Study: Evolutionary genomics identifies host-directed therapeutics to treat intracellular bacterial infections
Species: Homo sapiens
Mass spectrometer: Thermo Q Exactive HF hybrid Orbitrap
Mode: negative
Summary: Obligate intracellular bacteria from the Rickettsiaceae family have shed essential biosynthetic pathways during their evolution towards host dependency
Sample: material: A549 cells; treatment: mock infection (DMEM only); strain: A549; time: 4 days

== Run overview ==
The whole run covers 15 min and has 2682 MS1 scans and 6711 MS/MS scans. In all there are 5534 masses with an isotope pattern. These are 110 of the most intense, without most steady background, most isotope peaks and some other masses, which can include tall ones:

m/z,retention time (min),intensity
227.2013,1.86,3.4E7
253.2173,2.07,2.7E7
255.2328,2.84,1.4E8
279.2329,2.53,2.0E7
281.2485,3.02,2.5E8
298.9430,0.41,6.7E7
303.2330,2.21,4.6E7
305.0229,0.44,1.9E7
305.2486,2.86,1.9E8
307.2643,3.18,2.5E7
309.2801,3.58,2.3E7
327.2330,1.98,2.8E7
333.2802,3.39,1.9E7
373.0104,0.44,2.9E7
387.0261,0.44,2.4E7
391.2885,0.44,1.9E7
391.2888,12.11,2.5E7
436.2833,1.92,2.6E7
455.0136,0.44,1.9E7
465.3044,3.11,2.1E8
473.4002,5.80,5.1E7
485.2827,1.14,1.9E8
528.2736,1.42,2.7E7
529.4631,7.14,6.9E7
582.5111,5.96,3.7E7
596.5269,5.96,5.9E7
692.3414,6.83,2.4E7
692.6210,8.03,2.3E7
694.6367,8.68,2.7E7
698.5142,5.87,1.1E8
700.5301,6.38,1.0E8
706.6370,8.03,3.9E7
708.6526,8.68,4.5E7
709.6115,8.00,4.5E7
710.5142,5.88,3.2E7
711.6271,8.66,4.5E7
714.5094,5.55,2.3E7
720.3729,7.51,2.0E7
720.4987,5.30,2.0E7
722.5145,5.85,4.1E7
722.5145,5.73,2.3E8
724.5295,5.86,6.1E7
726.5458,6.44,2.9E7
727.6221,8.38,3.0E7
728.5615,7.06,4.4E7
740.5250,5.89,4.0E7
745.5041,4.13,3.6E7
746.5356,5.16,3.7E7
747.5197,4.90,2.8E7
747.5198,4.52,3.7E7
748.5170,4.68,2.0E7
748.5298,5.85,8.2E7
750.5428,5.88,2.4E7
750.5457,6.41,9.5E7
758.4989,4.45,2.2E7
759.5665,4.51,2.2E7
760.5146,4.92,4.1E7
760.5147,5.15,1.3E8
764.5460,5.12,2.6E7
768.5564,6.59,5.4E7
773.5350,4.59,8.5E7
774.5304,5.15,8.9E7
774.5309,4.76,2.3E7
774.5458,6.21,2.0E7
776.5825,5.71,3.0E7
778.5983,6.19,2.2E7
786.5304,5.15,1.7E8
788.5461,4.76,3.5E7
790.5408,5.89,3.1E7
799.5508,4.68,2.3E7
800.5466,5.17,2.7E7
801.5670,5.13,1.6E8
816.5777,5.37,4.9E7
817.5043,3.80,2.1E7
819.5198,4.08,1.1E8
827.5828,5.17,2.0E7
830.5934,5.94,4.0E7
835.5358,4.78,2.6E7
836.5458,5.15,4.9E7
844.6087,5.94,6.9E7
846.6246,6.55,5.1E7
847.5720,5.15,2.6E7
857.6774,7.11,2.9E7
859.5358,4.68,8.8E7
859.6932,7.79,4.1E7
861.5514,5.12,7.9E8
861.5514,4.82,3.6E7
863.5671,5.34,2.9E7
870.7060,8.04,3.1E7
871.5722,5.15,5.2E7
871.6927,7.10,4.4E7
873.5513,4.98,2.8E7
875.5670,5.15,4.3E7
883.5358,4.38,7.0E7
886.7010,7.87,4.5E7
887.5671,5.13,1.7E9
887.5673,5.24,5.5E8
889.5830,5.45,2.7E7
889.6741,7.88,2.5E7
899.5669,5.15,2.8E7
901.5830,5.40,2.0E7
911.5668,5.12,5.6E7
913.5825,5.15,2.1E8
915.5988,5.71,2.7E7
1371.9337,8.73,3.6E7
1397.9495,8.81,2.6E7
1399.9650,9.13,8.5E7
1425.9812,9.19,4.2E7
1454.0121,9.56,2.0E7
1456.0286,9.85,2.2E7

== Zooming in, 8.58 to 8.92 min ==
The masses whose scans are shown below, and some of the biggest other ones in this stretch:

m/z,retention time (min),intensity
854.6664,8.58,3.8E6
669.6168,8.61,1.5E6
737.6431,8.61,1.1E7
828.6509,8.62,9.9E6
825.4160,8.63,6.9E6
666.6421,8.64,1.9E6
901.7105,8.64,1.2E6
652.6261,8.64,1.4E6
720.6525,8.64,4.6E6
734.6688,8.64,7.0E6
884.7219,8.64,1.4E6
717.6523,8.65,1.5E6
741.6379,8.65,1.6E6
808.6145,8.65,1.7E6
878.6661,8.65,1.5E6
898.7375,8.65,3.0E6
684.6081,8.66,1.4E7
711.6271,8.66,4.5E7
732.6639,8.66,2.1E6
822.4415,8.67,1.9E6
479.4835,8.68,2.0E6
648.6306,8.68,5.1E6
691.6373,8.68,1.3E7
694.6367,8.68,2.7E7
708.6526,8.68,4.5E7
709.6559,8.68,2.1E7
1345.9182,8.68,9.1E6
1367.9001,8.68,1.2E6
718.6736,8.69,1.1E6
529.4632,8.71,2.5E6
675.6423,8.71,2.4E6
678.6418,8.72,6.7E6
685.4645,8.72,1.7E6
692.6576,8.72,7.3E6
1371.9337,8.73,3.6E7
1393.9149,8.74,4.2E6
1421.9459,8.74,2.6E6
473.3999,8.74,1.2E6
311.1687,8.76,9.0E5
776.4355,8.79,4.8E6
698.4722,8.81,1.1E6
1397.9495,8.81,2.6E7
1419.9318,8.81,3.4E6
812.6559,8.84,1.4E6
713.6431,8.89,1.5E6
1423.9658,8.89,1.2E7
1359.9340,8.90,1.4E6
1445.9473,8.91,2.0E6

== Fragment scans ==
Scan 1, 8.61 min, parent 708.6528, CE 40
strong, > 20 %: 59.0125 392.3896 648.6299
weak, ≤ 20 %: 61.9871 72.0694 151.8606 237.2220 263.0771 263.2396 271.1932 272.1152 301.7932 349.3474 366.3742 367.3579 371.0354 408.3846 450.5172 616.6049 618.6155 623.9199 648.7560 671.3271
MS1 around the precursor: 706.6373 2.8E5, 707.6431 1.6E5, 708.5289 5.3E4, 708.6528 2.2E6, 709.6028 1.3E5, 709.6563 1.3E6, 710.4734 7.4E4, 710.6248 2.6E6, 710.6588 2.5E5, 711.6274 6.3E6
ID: Ion formula C44H86NO5-; adduct and structure open. Likely class: Sphingolipids.
Peaks: 237.2220: C16H29O- | 349.3474: C24H45O- | 366.3742: C24H48NO- | 392.3896: C26H50NO- | 408.3846: C26H50NO2- | 648.6299: C42H82NO3-

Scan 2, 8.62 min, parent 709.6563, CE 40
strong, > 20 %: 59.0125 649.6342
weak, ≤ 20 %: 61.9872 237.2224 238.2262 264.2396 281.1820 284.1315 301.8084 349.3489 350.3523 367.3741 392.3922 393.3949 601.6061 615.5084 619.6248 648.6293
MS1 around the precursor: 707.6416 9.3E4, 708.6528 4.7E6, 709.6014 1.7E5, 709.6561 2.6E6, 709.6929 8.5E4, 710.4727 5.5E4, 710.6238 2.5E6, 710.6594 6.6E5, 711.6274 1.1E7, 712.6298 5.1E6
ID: Ion formula C44H86NO5-; adduct and structure open. The selected precursor is its M+1 isotope peak.

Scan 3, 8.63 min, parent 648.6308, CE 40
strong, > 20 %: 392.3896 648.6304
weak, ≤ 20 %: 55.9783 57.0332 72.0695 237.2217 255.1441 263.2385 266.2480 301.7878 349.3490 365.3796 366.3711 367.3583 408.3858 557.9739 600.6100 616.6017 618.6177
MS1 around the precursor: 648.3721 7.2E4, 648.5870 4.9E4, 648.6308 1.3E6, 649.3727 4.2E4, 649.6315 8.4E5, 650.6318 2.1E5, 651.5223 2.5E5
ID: Appears at about the same time as scan 1, and the two masses fit one molecule, C42H83NO3, as [M+CH3COO]- there and [M-H]- here. Level 3: C42H83NO3 | [M-H]- | Cer 42:1;O2 or isomer. Belongs to ceramide.
Peaks: 237.2217: C16H29O- | 263.2385: C18H31O- | 266.2480: C17H32NO- | 367.3583: C24H47O2- | 392.3896: C26H50NO- | 616.6017: C41H78NO2- | 618.6177: C41H80NO2- | 648.6304: C42H82NO3- (precursor)

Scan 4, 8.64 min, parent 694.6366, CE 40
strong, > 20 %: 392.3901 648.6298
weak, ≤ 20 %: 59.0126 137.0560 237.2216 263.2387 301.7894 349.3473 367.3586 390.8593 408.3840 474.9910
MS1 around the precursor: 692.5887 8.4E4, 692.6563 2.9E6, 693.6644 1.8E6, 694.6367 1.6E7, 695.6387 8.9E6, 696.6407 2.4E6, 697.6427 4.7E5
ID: Appears at about the same time as scan 3, and the two masses fit one molecule, C42H83NO3, as [M-H]- there and [M+HCOO]- here. The ion is then C43H84NO5-.
Peaks: 237.2216: C16H29O- | 349.3473: C24H45O- | 392.3901: C26H50NO- | 408.3840: C26H50NO2- | 648.6298: C42H82NO3-

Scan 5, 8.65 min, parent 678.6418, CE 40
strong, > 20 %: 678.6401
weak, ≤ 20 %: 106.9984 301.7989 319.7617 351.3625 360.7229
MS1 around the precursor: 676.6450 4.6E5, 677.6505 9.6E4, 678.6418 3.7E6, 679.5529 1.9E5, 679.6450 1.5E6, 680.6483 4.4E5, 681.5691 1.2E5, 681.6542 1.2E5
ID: Ion formula probably C43H84NO4-.

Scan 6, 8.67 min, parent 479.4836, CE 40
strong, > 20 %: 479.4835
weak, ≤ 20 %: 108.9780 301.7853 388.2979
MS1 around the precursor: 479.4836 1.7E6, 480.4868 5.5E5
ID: Ion formula probably C32H63O2-.

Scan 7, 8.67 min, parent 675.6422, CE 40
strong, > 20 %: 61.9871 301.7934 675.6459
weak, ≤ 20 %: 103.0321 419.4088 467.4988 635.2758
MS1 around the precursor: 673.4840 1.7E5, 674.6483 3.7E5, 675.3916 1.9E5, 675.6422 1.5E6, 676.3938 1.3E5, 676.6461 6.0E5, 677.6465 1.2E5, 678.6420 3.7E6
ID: Reads as inorganic or metal-containing ion. This scan alone may not settle the call.

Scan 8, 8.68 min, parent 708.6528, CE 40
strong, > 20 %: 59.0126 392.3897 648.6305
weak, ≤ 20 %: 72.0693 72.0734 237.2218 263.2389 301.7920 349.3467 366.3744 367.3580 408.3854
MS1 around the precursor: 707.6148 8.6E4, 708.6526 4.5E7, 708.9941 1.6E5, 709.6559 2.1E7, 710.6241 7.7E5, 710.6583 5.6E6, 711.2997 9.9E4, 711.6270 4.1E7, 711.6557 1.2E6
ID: Appears at about the same time as scan 3, and together they fit one molecule, C42H83NO3, as [M-H]- there and [M+CH3COO]- here. C42H83NO3, seen as [M+CH3COO]-: Cer 42:1;O2. Sum composition; the individual chains are not resolved. Class: ceramide.
Peaks: 237.2218: C16H29O- | 349.3467: C24H45O- | 366.3744: C24H48NO- | 367.3580: C24H47O2- | 392.3897: C26H50NO- | 408.3854: C26H50NO2- | 648.6305: C42H82NO3-

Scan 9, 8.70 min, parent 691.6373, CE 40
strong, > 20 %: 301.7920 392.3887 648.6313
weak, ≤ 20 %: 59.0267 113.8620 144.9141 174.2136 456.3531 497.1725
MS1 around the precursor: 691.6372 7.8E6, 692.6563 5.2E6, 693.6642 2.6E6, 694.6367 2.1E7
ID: Reads as inorganic or metal-containing ion.

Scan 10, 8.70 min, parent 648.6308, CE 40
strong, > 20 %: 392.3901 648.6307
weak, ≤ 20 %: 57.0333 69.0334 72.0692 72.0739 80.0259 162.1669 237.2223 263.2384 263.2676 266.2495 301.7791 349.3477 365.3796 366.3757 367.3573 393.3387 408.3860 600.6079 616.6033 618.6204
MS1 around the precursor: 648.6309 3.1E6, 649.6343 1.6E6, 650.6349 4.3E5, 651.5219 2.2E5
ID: Comes out with scan 8, and the two masses fit one molecule, C42H83NO3, as [M+CH3COO]- there and [M-H]- here. Level 3: C42H83NO3 | [M-H]- | Cer 42:1;O2 or isomer. Class: ceramide.
Peaks: 237.2223: C16H29O- | 263.2384: C18H31O- | 266.2495: C17H32NO- | 349.3477: C24H45O- | 367.3573: C24H47O2- | 392.3901: C26H50NO- | 616.6033: C41H78NO2- | 648.6307: C42H82NO3- (precursor)

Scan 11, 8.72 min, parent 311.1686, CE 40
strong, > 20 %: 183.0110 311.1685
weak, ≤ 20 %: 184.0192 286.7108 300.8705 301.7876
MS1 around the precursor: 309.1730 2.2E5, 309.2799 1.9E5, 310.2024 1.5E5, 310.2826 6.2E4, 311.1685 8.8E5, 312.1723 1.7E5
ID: C17H27O3S-; most likely C17H28O3S as [M-H]-. No structure assigned. Likely class: Benzene and substituted derivatives. This scan alone may not settle the call.
Peaks: 183.0110: C8H7O3S- | 311.1685: C17H27O3S- (precursor)
Ranked candidates for C17H28O3S [M-H]-: 4-undecan-3-ylbenzenesulfonic acid, CCCCCCCCC(CC)c1ccc(S(=O)(=O)O)cc1 12% | 4-undecan-6-ylbenzenesulfonic acid, CCCCCC(CCCCC)c1ccc(S(=O)(=O)O)cc1 10% | C11-LAS, CCCCCCC(CCCC)c1ccc(S(=O)(=O)O)cc1 6% | 4-undecan-2-ylbenzenesulfonic acid, CCCCCCCCCC(C)c1ccc(S(=O)(=O)O)cc1 6% | something else 66%

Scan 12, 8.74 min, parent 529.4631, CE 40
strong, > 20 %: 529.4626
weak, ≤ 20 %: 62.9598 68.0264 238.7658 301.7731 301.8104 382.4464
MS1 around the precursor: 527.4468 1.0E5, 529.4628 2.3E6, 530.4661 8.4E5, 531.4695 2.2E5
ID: Ion formula probably C35H61O3-. This scan alone may not settle the call.

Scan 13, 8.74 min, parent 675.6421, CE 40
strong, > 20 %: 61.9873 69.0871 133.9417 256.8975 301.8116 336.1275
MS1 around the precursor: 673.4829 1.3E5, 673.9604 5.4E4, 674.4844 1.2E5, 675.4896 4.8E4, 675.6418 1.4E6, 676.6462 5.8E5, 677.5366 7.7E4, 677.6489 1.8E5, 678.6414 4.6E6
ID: Reads as inorganic or metal-containing ion.

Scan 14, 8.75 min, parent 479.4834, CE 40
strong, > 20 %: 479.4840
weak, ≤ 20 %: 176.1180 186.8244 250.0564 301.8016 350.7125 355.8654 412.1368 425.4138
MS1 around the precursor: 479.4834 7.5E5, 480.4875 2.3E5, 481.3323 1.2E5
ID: Ion formula probably C32H63O2-. This scan alone may not settle the call.

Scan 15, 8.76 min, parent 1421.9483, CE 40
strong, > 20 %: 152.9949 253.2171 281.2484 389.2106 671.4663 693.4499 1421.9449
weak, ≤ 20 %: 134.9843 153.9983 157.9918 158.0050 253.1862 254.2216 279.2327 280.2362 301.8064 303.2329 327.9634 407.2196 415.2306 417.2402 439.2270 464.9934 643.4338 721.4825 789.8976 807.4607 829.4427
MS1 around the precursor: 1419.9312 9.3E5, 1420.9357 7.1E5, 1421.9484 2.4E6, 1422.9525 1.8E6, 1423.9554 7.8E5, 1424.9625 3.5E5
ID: Ion formula probably C79H139O17P2-. Likely class: Glycerophospholipids. This scan alone may not settle the call.
Peaks: 152.9949: C3H6O5P- | 253.2171: C16H29O2- | 279.2327: C18H31O2- | 281.2484: C18H33O2- | 303.2329: C20H31O2- | 389.2106: C19H34O6P- | 407.2196: C19H36O7P- | 417.2402: C21H38O6P- | 1421.9449: C79H139O17P2- (precursor)

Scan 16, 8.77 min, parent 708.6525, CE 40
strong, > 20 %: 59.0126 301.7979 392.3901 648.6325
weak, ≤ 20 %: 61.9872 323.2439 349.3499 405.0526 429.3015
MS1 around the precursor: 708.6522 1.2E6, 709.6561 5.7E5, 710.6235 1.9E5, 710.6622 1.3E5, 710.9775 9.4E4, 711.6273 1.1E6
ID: Appears at about the same time as scan 3, and together they fit one molecule, C42H83NO3, as [M-H]- there and [M+CH3COO]- here. The ion is then C44H86NO5-.

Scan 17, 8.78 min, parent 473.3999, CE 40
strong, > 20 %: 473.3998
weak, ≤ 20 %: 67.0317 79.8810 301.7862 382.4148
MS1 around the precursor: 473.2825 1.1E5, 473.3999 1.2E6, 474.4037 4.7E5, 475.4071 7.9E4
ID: Ion formula probably C31H53O3-. This scan alone may not settle the call.

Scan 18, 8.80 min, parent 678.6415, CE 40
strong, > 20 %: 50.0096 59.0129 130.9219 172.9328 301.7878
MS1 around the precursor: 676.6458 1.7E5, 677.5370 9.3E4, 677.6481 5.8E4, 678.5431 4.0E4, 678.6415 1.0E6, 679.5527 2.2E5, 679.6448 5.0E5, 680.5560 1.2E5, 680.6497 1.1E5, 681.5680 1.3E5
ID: Ion formula probably C43H84NO4-. This scan alone may not settle the call. Much of the strong signal is not assigned to this ion.

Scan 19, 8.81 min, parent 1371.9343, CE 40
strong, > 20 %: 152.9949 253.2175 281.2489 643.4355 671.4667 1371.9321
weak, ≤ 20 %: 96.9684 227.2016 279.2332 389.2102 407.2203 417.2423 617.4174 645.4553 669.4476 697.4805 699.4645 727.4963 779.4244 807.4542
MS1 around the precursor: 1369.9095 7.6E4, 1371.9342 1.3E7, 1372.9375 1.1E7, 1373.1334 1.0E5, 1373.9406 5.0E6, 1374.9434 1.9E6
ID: Ion formula probably C75H137O17P2-.
Peaks: 152.9949: C3H6O5P- | 227.2016: C14H27O2- | 253.2175: C16H29O2- | 279.2332: C18H31O2- | 281.2489: C18H33O2- | 389.2102: C19H34O6P- | 407.2203: C19H36O7P- | 417.2423: C28H33O3- | 1371.9321: C75H137O17P2- (precursor)

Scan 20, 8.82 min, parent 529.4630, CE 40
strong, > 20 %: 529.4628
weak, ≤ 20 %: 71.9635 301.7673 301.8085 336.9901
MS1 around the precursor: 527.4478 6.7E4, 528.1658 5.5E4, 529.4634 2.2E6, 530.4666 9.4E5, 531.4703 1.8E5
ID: Ion formula probably C35H61O3-. This scan alone may not settle the call.

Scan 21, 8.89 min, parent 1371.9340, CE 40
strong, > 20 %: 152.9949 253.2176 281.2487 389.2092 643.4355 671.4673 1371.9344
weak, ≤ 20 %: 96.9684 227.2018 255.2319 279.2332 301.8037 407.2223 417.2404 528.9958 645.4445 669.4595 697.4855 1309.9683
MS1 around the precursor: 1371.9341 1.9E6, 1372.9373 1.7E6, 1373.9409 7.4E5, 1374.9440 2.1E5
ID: Ion formula probably C75H137O17P2-.
Peaks: 152.9949: C3H6O5P- | 227.2018: C14H27O2- | 253.2176: C16H29O2- | 255.2319: C16H31O2- | 279.2332: C18H31O2- | 281.2487: C18H33O2- | 389.2092: C19H34O6P- | 407.2223: C26H31O4- | 417.2404: C21H38O6P- | 1371.9344: C75H137O17P2- (precursor)

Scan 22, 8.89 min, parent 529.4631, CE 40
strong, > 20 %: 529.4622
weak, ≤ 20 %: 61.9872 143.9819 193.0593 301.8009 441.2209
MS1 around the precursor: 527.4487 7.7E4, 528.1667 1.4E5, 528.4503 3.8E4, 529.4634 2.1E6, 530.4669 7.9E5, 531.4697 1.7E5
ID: Ion formula probably C35H61O3-. This scan alone may not settle the call.

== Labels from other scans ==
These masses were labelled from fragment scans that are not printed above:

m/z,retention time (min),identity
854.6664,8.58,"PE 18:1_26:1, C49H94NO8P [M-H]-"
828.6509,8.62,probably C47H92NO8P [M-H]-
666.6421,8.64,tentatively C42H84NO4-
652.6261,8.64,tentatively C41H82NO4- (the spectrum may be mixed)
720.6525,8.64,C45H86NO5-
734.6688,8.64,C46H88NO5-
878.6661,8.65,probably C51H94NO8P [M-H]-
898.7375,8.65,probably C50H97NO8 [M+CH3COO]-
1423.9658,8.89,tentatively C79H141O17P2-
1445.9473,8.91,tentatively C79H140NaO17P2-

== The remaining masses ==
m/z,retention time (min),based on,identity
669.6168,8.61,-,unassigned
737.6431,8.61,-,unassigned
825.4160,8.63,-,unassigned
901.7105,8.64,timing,probably [M+NO3]- of the molecule that gives 898.7375 (C50H97NO8)
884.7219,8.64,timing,probably [M+HCOO]- of the molecule that gives 898.7375 (C50H97NO8)
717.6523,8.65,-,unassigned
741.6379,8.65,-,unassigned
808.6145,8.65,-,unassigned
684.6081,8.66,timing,probably [M+Cl]- of the molecule that gives 708.6526 (putatively Cer 42:1;O2)
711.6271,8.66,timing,probably [M+NO3]- of the molecule that gives 708.6526 (putatively Cer 42:1;O2)
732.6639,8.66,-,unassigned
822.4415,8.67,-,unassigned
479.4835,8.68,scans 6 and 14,tentatively C32H63O2-
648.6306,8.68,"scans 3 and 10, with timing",probably [M-H]- of the molecule that gives 708.6526 (putatively Cer 42:1;O2)
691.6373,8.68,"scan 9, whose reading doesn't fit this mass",unassigned
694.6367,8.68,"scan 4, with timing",probably [M+HCOO]- of the molecule that gives 708.6526 (putatively Cer 42:1;O2)
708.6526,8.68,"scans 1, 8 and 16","putatively Cer 42:1;O2, C42H83NO3 [M+CH3COO]-"
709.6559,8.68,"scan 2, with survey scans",probably an isotope peak of 708.6526
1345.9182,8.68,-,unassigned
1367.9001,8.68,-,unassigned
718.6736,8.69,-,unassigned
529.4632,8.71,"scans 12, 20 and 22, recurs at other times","tentatively C35H61O3- (perhaps background, or a peak's tail)"
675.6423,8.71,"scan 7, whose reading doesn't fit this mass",unassigned
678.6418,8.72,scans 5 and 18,tentatively C43H84NO4-
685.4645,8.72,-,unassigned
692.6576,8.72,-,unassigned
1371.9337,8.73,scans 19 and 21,tentatively C75H137O17P2-
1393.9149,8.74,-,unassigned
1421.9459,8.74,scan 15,tentatively C79H139O17P2-
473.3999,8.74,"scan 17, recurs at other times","tentatively C31H53O3- (perhaps background, or a peak's tail)"
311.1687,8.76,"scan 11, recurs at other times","probably C17H28O3S [M-H]- (perhaps background, or a peak's tail)"
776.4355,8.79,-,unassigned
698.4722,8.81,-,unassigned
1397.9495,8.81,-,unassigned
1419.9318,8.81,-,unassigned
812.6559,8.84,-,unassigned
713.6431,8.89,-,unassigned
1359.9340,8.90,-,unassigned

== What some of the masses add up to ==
- At 8.65 min, 3 masses probably come from one molecule, C50H97NO8: 898.7375 [M+CH3COO]-, 884.7219 [M+HCOO]- and 901.7105 [M+NO3]-.
- At 8.68 min, 5 masses probably come from one molecule, putatively Cer 42:1;O2 (C42H83NO3): 708.6526 [M+CH3COO]-, 648.6306 [M-H]-, 694.6367 [M+HCOO]-, 684.6081 [M+Cl]- and 711.6271 [M+NO3]-.